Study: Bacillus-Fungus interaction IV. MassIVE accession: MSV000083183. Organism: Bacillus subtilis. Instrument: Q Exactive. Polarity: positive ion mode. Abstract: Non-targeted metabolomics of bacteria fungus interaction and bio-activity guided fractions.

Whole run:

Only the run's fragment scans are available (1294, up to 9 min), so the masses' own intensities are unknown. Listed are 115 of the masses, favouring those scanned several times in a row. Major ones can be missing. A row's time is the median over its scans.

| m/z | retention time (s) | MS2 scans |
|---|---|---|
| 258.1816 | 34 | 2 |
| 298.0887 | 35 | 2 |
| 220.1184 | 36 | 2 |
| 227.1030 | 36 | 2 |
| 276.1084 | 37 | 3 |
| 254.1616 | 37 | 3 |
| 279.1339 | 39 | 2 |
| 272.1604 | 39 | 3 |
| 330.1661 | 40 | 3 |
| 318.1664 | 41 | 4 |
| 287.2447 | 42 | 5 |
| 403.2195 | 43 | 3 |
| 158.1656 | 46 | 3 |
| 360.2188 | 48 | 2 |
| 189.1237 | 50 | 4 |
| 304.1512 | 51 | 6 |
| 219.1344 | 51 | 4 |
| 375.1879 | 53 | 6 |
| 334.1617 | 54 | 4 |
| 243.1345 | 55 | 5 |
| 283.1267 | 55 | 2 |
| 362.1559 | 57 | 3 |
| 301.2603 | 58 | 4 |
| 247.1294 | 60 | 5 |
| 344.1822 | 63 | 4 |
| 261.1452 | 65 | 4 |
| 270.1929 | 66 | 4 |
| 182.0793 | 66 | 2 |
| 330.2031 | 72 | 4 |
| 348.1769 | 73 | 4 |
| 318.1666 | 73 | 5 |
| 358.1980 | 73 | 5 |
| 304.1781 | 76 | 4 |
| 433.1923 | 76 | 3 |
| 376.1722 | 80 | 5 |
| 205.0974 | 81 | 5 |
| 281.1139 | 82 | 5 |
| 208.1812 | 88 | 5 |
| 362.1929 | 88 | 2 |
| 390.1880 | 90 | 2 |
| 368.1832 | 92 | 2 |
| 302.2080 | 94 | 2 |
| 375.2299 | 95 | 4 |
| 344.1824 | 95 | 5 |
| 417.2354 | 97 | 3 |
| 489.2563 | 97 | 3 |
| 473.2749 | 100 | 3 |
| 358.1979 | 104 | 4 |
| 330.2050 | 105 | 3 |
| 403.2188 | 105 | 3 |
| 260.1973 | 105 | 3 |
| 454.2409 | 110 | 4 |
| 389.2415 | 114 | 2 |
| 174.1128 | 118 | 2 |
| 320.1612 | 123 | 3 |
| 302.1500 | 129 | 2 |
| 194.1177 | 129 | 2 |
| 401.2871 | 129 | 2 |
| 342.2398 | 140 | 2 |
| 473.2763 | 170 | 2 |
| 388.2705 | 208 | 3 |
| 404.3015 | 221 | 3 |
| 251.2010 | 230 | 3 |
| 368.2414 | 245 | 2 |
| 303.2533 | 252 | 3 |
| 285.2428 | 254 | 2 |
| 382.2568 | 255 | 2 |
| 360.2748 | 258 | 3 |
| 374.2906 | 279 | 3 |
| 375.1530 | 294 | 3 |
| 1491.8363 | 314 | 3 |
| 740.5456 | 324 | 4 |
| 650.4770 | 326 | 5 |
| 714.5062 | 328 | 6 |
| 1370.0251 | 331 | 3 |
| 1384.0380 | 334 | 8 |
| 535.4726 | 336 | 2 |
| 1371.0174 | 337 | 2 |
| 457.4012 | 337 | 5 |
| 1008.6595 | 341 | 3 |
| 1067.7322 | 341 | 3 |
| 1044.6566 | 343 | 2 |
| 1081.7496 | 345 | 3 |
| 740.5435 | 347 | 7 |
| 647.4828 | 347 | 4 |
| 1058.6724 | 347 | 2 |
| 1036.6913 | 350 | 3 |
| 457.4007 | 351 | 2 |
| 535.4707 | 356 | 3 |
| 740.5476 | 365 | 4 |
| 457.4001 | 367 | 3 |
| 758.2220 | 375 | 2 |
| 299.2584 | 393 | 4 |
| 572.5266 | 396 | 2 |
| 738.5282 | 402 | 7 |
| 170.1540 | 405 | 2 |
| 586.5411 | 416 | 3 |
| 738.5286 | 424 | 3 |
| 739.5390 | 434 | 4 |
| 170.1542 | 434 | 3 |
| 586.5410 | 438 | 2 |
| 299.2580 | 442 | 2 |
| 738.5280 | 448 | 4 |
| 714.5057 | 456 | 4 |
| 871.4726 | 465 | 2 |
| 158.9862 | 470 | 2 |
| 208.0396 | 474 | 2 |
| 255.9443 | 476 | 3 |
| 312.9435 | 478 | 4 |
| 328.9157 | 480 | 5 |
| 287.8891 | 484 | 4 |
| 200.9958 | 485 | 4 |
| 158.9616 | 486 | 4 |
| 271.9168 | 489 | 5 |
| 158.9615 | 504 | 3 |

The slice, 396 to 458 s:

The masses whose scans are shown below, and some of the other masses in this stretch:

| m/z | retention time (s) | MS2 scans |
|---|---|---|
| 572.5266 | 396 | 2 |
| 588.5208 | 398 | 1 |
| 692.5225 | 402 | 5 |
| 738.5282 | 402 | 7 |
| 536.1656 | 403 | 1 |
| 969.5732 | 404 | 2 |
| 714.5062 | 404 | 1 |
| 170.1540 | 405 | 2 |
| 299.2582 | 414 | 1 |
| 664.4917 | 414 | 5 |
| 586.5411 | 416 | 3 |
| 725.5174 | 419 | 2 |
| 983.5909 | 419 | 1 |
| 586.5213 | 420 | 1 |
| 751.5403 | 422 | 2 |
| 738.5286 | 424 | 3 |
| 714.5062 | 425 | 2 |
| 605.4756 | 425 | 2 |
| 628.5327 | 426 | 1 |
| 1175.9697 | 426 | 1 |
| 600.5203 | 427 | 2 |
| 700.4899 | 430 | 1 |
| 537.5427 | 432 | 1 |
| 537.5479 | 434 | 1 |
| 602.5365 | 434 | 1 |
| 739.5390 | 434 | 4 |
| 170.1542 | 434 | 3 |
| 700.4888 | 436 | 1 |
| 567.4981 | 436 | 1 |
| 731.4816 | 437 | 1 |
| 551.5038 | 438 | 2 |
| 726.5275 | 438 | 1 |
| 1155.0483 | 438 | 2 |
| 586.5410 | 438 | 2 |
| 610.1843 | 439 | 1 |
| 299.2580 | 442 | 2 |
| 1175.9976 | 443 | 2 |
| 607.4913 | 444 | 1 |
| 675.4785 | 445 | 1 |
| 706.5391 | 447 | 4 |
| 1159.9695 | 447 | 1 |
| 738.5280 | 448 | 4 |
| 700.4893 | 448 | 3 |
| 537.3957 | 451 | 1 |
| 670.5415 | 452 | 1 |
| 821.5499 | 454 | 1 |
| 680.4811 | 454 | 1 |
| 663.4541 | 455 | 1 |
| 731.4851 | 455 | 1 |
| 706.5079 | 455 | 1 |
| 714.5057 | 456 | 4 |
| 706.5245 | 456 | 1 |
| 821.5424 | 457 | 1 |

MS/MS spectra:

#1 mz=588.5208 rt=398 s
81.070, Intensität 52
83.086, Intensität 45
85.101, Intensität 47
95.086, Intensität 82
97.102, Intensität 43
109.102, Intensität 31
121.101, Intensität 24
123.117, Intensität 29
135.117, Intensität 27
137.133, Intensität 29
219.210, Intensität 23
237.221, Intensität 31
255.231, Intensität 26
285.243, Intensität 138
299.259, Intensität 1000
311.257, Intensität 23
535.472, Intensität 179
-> Ion C34H70NO6+, likely [M+NH4]+ of C34H66O6; structure open. Estimated probability 0.92.
Peak assignments:
  81.070 = C6H9+
  83.086 = C6H11+
  85.101 = C6H13+
  95.086 = C7H11+
  97.102 = C7H13+
  285.243 = C17H33O3+
  299.259 = C18H35O3+
  535.472 = C34H63O4+ loss of 2 H2O + NH3

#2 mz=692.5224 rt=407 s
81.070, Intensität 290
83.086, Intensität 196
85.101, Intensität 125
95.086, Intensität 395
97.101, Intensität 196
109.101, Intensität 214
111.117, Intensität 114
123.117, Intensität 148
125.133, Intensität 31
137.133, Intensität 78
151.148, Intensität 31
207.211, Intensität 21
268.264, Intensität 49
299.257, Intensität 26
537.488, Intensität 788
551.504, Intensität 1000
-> phosphatidylethanolamine; PE 32:0; C37H74NO8P; [M+H]+.
Peak assignments:
  81.070 = C6H9+
  83.086 = C6H11+
  85.101 = C6H13+
  95.086 = C7H11+
  97.101 = C7H13+
  109.101 = C8H13+
  111.117 = C8H15+
  123.117 = C9H15+
  137.133 = C10H17+
  268.264 = C17H34NO+
  537.488 = C34H65O4+
  551.504 = C35H67O4+

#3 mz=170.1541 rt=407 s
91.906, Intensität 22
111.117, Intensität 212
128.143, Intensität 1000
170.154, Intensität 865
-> Ion C10H20NO+, likely [M+H]+ of C10H19NO; structure open. Estimated probability 0.92.
Peak assignments:
  111.117 = C8H15+ loss of C2H5NO
  128.143 = C8H18N+ loss of C2H2O
  170.154 = precursor

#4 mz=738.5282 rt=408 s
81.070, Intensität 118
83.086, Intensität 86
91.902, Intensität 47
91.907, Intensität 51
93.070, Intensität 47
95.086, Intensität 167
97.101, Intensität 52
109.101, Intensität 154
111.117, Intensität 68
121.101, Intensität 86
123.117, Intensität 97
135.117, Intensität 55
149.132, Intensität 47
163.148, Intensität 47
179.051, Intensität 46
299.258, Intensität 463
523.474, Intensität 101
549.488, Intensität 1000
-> Fragments are those of a phosphatidylglycerol (or its isomer BMP). Mass fits PG 32:1, C38H73O10P, as [M+NH4]+. Sum composition; the individual chains are not resolved.
Peak assignments:
  81.070 = C6H9+
  83.086 = C6H11+
  93.070 = C7H9+
  95.086 = C7H11+
  97.101 = C7H13+
  109.101 = C8H13+
  111.117 = C8H15+
  121.101 = C9H13+
  123.117 = C9H15+
  135.117 = C10H15+
  149.132 = C11H17+
  163.148 = C12H19+
  299.258 = C18H35O3+
  523.474 = C33H63O4+
  549.488 = C35H65O4+

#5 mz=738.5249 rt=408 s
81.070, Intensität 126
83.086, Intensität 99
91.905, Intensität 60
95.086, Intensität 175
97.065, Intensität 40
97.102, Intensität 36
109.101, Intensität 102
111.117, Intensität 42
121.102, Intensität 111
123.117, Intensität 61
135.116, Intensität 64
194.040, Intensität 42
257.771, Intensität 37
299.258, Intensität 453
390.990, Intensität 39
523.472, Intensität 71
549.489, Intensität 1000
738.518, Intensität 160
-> Ion C38H77NO10P+, likely [M+NH4]+ of C38H73O10P; structure open. Estimated probability 0.98. Class: Glycerophospholipids.
Peak assignments:
  81.070 = C6H9+
  83.086 = C6H11+
  95.086 = C7H11+
  109.101 = C8H13+
  111.117 = C8H15+
  121.102 = C9H13+
  123.117 = C9H15+
  135.116 = C10H15+
  299.258 = C18H35O3+
  523.472 = C33H63O4+
  549.489 = C35H65O4+
Chance of each structure for C38H73O10P [M+NH4]+:
  0.21 CCCCCCCCCCCCCCC(=O)OCC(COP(=O)(O)OCC(O)CO)OC(=O)CCCCCCCC1CC1CCCCCC
  0.79 other

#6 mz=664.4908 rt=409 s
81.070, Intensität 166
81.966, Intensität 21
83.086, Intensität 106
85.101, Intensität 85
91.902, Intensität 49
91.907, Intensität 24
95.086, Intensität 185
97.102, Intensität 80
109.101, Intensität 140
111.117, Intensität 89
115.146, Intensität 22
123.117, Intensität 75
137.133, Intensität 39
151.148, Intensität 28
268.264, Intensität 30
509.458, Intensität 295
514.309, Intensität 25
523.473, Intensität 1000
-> Level 3: PE 30:0 | C35H70NO8P | [M+H]+. Sum composition; the individual chains are not resolved.
Peak assignments:
  81.070 = C6H9+
  83.086 = C6H11+
  85.101 = C6H13+
  95.086 = C7H11+
  97.102 = C7H13+
  109.101 = C8H13+
  111.117 = C8H15+
  123.117 = C9H15+
  509.458 = C32H61O4+
  523.473 = C33H63O4+

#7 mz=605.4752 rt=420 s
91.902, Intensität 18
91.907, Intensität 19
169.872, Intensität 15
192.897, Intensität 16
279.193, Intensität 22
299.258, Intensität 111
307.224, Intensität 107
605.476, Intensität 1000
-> Best ion formula, uncertain: C35H66NaO6+. Estimated probability 0.50.
Peak assignments:
  279.193 = C15H28NaO3+
  299.258 = C18H35O3+
  307.224 = C17H32NaO3+
  605.476 = precursor

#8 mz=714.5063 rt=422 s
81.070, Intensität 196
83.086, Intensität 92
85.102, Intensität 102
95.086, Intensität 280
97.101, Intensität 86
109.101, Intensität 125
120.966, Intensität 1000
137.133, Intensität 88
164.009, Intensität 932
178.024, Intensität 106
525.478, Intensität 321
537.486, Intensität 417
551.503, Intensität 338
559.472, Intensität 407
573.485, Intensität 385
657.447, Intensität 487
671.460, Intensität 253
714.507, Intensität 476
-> The ion is C37H74NNaO8P+. Estimated probability 0.97. Class: Glycerophospholipids.
Peak assignments:
  81.070 = C6H9+
  83.086 = C6H11+
  85.102 = C6H13+
  95.086 = C7H11+
  97.101 = C7H13+
  109.101 = C8H13+
  137.133 = C10H17+
  164.009 = C2H8NNaO4P+
  178.024 = C3H10NNaO4P+
  537.486 = C32H66NaO4+
  573.485 = C35H66NaO4+
  657.447 = C34H67NaO8P+ loss of C3H7N
  714.507 = precursor

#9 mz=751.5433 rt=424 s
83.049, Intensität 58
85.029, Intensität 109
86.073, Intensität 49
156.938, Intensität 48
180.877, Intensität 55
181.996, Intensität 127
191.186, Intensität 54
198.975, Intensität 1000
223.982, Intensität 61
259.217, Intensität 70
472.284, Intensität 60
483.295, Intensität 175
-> Small ions: 85.029 C4H5O2+, 83.049 C5H7O+. Formula: undetermined. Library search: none.

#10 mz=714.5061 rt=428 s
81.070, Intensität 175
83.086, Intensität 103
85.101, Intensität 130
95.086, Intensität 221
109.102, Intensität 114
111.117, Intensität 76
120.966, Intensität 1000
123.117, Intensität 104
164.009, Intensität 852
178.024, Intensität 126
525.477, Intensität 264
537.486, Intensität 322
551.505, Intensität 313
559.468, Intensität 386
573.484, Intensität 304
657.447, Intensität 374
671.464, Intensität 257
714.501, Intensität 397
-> The ion is C37H74NNaO8P+. Estimated probability 0.97.
Peak assignments:
  81.070 = C6H9+
  83.086 = C6H11+
  85.101 = C6H13+
  95.086 = C7H11+
  109.102 = C8H13+
  111.117 = C8H15+
  123.117 = C9H15+
  164.009 = C2H8NNaO4P+
  178.024 = C3H10NNaO4P+
  537.486 = C32H66NaO4+
  551.505 = C35H67O4+
  573.484 = C35H66NaO4+
  657.447 = C34H67NaO8P+ loss of C3H7N
  671.464 = C35H69NaO8P+ loss of C2H5N
  714.501 = precursor

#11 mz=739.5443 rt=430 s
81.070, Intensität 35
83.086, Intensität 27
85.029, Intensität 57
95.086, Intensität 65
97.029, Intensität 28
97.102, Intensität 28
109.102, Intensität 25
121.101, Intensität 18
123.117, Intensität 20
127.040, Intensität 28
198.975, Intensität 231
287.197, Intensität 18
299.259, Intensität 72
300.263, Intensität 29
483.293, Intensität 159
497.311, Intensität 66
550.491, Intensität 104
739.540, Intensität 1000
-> Small ions: 123.117 C9H15+, 121.101 C9H13+, 97.102 C7H13+, 97.029 C5H5O2+, 95.086 C7H11+, 85.029 C4H5O2+, 83.086 C6H11+, 81.070 C6H9+. Formula: undetermined. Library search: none.

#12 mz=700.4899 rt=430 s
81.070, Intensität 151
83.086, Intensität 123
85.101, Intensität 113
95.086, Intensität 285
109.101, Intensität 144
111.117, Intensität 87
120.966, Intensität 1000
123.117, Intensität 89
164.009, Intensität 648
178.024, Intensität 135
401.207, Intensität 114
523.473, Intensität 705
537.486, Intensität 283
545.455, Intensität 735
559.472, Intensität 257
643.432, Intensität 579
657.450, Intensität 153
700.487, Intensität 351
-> The ion is C36H72NNaO8P+. Estimated probability 0.97.
Peak assignments:
  81.070 = C6H9+
  83.086 = C6H11+
  85.101 = C6H13+
  95.086 = C7H11+
  109.101 = C8H13+
  111.117 = C8H15+
  123.117 = C9H15+
  164.009 = C2H8NNaO4P+
  178.024 = C3H10NNaO4P+
  401.207 = C18H35NaO6P+
  523.473 = C33H63O4+
  537.486 = C32H66NaO4+
  545.455 = C33H62NaO4+
  559.472 = C34H64NaO4+
  643.432 = C33H65NaO8P+ loss of C3H7N
  700.487 = precursor

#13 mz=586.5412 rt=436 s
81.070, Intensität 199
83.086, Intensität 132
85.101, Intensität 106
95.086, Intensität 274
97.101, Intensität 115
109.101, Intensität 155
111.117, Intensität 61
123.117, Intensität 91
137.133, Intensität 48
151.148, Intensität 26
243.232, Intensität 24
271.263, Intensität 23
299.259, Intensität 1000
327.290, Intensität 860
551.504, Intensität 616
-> [M+NH4]+ of DG 15:0_17:0, C35H68O5 (rule-based lipid annotation).
Peak assignments:
  81.070 = C6H9+
  83.086 = C6H11+
  85.101 = C6H13+
  95.086 = C7H11+
  97.101 = C7H13+
  109.101 = C8H13+
  111.117 = C8H15+
  123.117 = C9H15+
  137.133 = C10H17+
  299.259 = C18H35O3+
  327.290 = C20H39O3+
  551.504 = C35H67O4+ loss of H2O + NH3

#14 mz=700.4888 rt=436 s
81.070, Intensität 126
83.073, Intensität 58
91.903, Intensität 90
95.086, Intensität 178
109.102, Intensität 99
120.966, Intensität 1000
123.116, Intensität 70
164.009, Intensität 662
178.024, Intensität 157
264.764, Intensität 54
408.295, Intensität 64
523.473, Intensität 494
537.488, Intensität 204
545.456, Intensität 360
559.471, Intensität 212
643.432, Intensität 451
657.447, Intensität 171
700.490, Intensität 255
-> The ion is C36H72NNaO8P+. Estimated probability 0.97. Class: Glycerophospholipids.
Peak assignments:
  81.070 = C6H9+
  95.086 = C7H11+
  109.102 = C8H13+
  123.116 = C9H15+
  164.009 = C2H8NNaO4P+
  178.024 = C3H10NNaO4P+
  523.473 = C33H63O4+
  537.488 = C34H65O4+
  559.471 = C34H64NaO4+
  643.432 = C33H65NaO8P+ loss of C3H7N
  657.447 = C34H67NaO8P+ loss of C2H5N
  700.490 = precursor

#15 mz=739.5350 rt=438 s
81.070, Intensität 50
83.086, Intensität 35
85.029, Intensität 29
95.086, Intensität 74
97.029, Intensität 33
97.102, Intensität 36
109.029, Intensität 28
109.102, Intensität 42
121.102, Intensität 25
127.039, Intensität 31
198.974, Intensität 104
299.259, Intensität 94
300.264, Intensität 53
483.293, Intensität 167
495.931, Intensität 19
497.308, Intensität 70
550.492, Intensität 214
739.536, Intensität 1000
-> Small ions: 127.039 C6H7O3+, 121.102 C9H13+, 109.102 C8H13+, 109.029 C6H5O2+, 97.102 C7H13+, 97.029 C5H5O2+, 95.086 C7H11+, 85.029 C4H5O2+, 83.086 C6H11+, 81.070 C6H9+. Formula: undetermined. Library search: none.

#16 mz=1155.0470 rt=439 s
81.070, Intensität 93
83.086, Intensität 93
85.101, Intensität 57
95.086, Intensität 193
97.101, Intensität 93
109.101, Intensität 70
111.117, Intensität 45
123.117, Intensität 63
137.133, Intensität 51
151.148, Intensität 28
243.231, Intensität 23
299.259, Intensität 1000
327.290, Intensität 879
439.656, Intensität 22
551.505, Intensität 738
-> Comes out with scan 13, and the two masses fit one molecule, C35H68O5, as [M+NH4]+ there and [2M+NH4]+ here. The ion is then C70H140NO10+.
Peak assignments:
  81.070 = C6H9+
  83.086 = C6H11+
  85.101 = C6H13+
  95.086 = C7H11+
  97.101 = C7H13+
  109.101 = C8H13+
  111.117 = C8H15+
  123.117 = C9H15+
  137.133 = C10H17+
  299.259 = C18H35O3+
  327.290 = C20H39O3+

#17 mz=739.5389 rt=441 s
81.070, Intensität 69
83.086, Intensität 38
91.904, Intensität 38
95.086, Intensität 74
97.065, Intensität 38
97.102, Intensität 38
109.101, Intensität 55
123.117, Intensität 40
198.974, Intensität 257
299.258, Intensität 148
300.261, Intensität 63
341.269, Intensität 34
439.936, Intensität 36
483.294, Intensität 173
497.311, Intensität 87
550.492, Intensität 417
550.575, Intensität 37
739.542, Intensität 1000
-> Small ions: 123.117 C9H15+, 109.101 C8H13+, 97.102 C7H13+, 97.065 C6H9O+, 95.086 C7H11+, 83.086 C6H11+, 81.070 C6H9+. Formula: undetermined. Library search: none.

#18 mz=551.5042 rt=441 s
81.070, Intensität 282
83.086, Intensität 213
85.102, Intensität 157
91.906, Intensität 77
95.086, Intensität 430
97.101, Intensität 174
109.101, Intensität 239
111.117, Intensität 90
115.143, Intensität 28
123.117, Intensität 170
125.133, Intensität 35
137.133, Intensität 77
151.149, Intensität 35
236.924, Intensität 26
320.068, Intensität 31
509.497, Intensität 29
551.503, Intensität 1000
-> Best ion formula, uncertain: C35H67O4+. Estimated probability 0.70. Class: Glycerolipids.
Peak assignments:
  81.070 = C6H9+
  83.086 = C6H11+
  85.102 = C6H13+
  95.086 = C7H11+
  97.101 = C7H13+
  109.101 = C8H13+
  111.117 = C8H15+
  123.117 = C9H15+
  125.133 = C9H17+
  137.133 = C10H17+
  151.149 = C11H19+
  551.503 = precursor

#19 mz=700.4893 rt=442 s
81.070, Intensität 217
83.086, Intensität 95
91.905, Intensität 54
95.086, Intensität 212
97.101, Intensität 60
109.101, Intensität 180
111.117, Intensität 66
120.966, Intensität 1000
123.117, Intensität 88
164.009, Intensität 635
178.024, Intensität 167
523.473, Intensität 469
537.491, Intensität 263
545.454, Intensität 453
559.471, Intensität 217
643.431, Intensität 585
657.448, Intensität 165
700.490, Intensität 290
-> The ion is C36H72NNaO8P+. Estimated probability 0.97. Class: Glycerophospholipids.
Peak assignments:
  81.070 = C6H9+
  83.086 = C6H11+
  95.086 = C7H11+
  97.101 = C7H13+
  109.101 = C8H13+
  111.117 = C8H15+
  123.117 = C9H15+
  164.009 = C2H8NNaO4P+
  178.024 = C3H10NNaO4P+
  523.473 = C33H63O4+
  545.454 = C33H62NaO4+
  559.471 = C34H64NaO4+
  643.431 = C33H65NaO8P+ loss of C3H7N
  657.448 = C34H67NaO8P+ loss of C2H5N
  700.490 = precursor

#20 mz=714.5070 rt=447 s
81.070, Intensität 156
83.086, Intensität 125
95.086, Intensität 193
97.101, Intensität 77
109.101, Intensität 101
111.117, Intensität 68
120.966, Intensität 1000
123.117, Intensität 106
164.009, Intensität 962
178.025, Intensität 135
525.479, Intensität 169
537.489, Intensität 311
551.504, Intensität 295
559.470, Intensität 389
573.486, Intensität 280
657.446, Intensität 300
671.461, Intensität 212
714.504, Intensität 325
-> The ion is C37H74NNaO8P+. Estimated probability 0.97. Class: Glycerophospholipids.
Peak assignments:
  81.070 = C6H9+
  83.086 = C6H11+
  95.086 = C7H11+
  97.101 = C7H13+
  109.101 = C8H13+
  111.117 = C8H15+
  123.117 = C9H15+
  164.009 = C2H8NNaO4P+
  178.025 = C3H10NNaO4P+
  537.489 = C34H65O4+
  551.504 = C35H67O4+
  559.470 = C34H64NaO4+
  573.486 = C35H66NaO4+
  657.446 = C34H67NaO8P+ loss of C3H7N
  671.461 = C35H69NaO8P+ loss of C2H5N
  714.504 = precursor

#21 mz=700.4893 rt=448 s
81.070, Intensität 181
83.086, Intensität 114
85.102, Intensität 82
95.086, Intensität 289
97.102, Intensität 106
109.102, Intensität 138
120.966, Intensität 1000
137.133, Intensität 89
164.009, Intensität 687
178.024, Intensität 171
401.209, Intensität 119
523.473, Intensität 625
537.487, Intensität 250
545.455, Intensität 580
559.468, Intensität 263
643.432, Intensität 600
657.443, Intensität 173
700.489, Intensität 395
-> The ion is C36H72NNaO8P+. Estimated probability 0.97.
Peak assignments:
  81.070 = C6H9+
  83.086 = C6H11+
  85.102 = C6H13+
  95.086 = C7H11+
  97.102 = C7H13+
  109.102 = C8H13+
  137.133 = C10H17+
  164.009 = C2H8NNaO4P+
  178.024 = C3H10NNaO4P+
  523.473 = C33H63O4+
  559.468 = C34H64NaO4+
  643.432 = C33H65NaO8P+ loss of C3H7N
  700.489 = precursor

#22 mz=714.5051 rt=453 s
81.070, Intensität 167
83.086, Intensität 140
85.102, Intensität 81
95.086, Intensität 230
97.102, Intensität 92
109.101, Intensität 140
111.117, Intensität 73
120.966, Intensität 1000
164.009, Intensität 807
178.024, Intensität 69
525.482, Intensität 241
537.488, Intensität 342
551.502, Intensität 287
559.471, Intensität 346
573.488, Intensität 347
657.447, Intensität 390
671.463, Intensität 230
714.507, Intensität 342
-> The ion is C37H74NNaO8P+. Estimated probability 0.97.
Peak assignments:
  81.070 = C6H9+
  83.086 = C6H11+
  85.102 = C6H13+
  95.086 = C7H11+
  97.102 = C7H13+
  109.101 = C8H13+
  111.117 = C8H15+
  164.009 = C2H8NNaO4P+
  178.024 = C3H10NNaO4P+
  551.502 = C33H68NaO4+
  657.447 = C34H67NaO8P+ loss of C3H7N
  671.463 = C35H69NaO8P+ loss of C2H5N
  714.507 = precursor

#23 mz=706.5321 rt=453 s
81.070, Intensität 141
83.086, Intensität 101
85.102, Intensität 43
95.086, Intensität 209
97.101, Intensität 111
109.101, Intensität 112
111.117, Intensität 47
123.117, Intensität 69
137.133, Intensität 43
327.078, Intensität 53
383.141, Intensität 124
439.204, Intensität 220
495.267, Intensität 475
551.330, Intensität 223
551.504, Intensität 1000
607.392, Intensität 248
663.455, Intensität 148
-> Small ions: 123.117 C9H15+, 109.101 C8H13+, 97.101 C7H13+, 95.086 C7H11+, 83.086 C6H11+, 81.070 C6H9+. Formula: undetermined. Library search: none.

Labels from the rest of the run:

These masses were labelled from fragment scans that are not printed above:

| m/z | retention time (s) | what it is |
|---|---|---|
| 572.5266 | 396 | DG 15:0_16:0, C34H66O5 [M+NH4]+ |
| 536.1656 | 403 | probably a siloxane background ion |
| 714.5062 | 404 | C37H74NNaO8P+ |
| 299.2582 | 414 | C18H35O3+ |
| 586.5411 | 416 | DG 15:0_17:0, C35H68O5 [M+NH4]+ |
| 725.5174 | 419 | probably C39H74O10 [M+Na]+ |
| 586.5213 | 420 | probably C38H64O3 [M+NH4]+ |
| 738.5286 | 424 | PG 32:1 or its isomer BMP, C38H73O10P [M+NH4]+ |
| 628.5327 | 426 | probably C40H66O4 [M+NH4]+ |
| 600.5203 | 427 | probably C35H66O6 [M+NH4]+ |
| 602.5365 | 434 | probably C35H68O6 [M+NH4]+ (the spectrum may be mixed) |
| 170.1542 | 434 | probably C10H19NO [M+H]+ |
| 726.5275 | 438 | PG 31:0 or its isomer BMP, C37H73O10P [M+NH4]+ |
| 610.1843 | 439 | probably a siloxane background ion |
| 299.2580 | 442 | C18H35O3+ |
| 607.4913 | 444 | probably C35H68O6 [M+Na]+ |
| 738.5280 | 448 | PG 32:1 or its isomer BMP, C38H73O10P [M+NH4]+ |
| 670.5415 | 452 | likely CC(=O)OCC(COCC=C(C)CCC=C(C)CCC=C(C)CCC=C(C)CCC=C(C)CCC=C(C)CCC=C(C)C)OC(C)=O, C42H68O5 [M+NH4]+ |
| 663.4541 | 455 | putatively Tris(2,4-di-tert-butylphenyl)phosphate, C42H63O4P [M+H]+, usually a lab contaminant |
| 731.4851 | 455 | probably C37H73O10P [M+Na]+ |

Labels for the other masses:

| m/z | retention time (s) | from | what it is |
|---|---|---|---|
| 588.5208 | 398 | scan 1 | probably C34H66O6 [M+NH4]+ |
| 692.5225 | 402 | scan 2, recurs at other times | PE 32:0, C37H74NO8P [M+H]+ (perhaps background, or a peak's tail) |
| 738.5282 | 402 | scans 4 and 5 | PG 32:1 or its isomer BMP, C38H73O10P [M+NH4]+ |
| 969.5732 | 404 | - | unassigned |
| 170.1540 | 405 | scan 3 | probably C10H19NO [M+H]+ |
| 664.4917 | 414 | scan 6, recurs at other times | PE 30:0, C35H70NO8P [M+H]+ (perhaps background, or a peak's tail) |
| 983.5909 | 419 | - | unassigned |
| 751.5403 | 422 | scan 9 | unassigned |
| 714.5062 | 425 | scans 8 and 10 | C37H74NNaO8P+ |
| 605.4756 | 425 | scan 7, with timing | probably [M+Na]+ of the molecule that gives 600.5203 (C35H66O6) |
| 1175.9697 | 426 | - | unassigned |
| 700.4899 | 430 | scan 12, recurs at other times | C36H72NNaO8P+ (perhaps background, or a peak's tail) |
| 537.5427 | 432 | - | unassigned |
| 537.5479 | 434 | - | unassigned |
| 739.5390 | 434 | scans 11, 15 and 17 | unassigned |
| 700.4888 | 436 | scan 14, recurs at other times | C36H72NNaO8P+ (perhaps background, or a peak's tail) |
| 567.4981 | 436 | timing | probably [M+H-H2O]+ of the molecule that gives 602.5365 (C35H68O6) |
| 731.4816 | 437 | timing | probably [M+Na]+ of the molecule that gives 726.5275 (PG 31:0 or its isomer BMP) |
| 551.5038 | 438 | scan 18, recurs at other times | tentatively C35H67O4+ (perhaps background, or a peak's tail) |
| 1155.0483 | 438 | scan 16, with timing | probably [2M+NH4]+ of the molecule that gives 586.5410 (DG 15:0_17:0) |
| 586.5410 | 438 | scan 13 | DG 15:0_17:0, C35H68O5 [M+NH4]+ |
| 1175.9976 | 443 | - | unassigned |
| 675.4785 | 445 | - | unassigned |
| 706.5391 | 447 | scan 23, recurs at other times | unassigned (perhaps background, or a peak's tail) |
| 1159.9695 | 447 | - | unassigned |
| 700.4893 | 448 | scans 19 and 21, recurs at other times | C36H72NNaO8P+ (perhaps background, or a peak's tail) |
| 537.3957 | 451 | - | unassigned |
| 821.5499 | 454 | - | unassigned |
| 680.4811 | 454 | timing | probably [M+NH4]+ of the molecule that gives 663.4541 (putatively Tris(2,4-di-tert-butylphenyl)phosphate), usually a lab contaminant |
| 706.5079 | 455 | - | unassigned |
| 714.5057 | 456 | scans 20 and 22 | C37H74NNaO8P+ |
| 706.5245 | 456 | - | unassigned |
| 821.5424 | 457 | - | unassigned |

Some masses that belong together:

- At 427 s, 2 masses probably come from one molecule, C35H66O6: 600.5203 [M+NH4]+ and 605.4756 [M+Na]+.
- At 434 s, 2 masses probably come from one molecule, C35H68O6: 602.5365 [M+NH4]+ and 567.4981 [M+H-H2O]+.
- At 438 s, 2 masses probably come from one molecule, PG 31:0 or its isomer BMP (C37H73O10P): 726.5275 [M+NH4]+ and 731.4816 [M+Na]+.
- At 438 s, 2 masses probably come from one molecule, DG 15:0_17:0 (C35H68O5): 586.5410 [M+NH4]+ and 1155.0483 [2M+NH4]+.
- At 455 s, 2 masses probably come from one molecule, putatively Tris(2,4-di-tert-butylphenyl)phosphate (C42H63O4P), usually a lab contaminant: 663.4541 [M+H]+ and 680.4811 [M+NH4]+.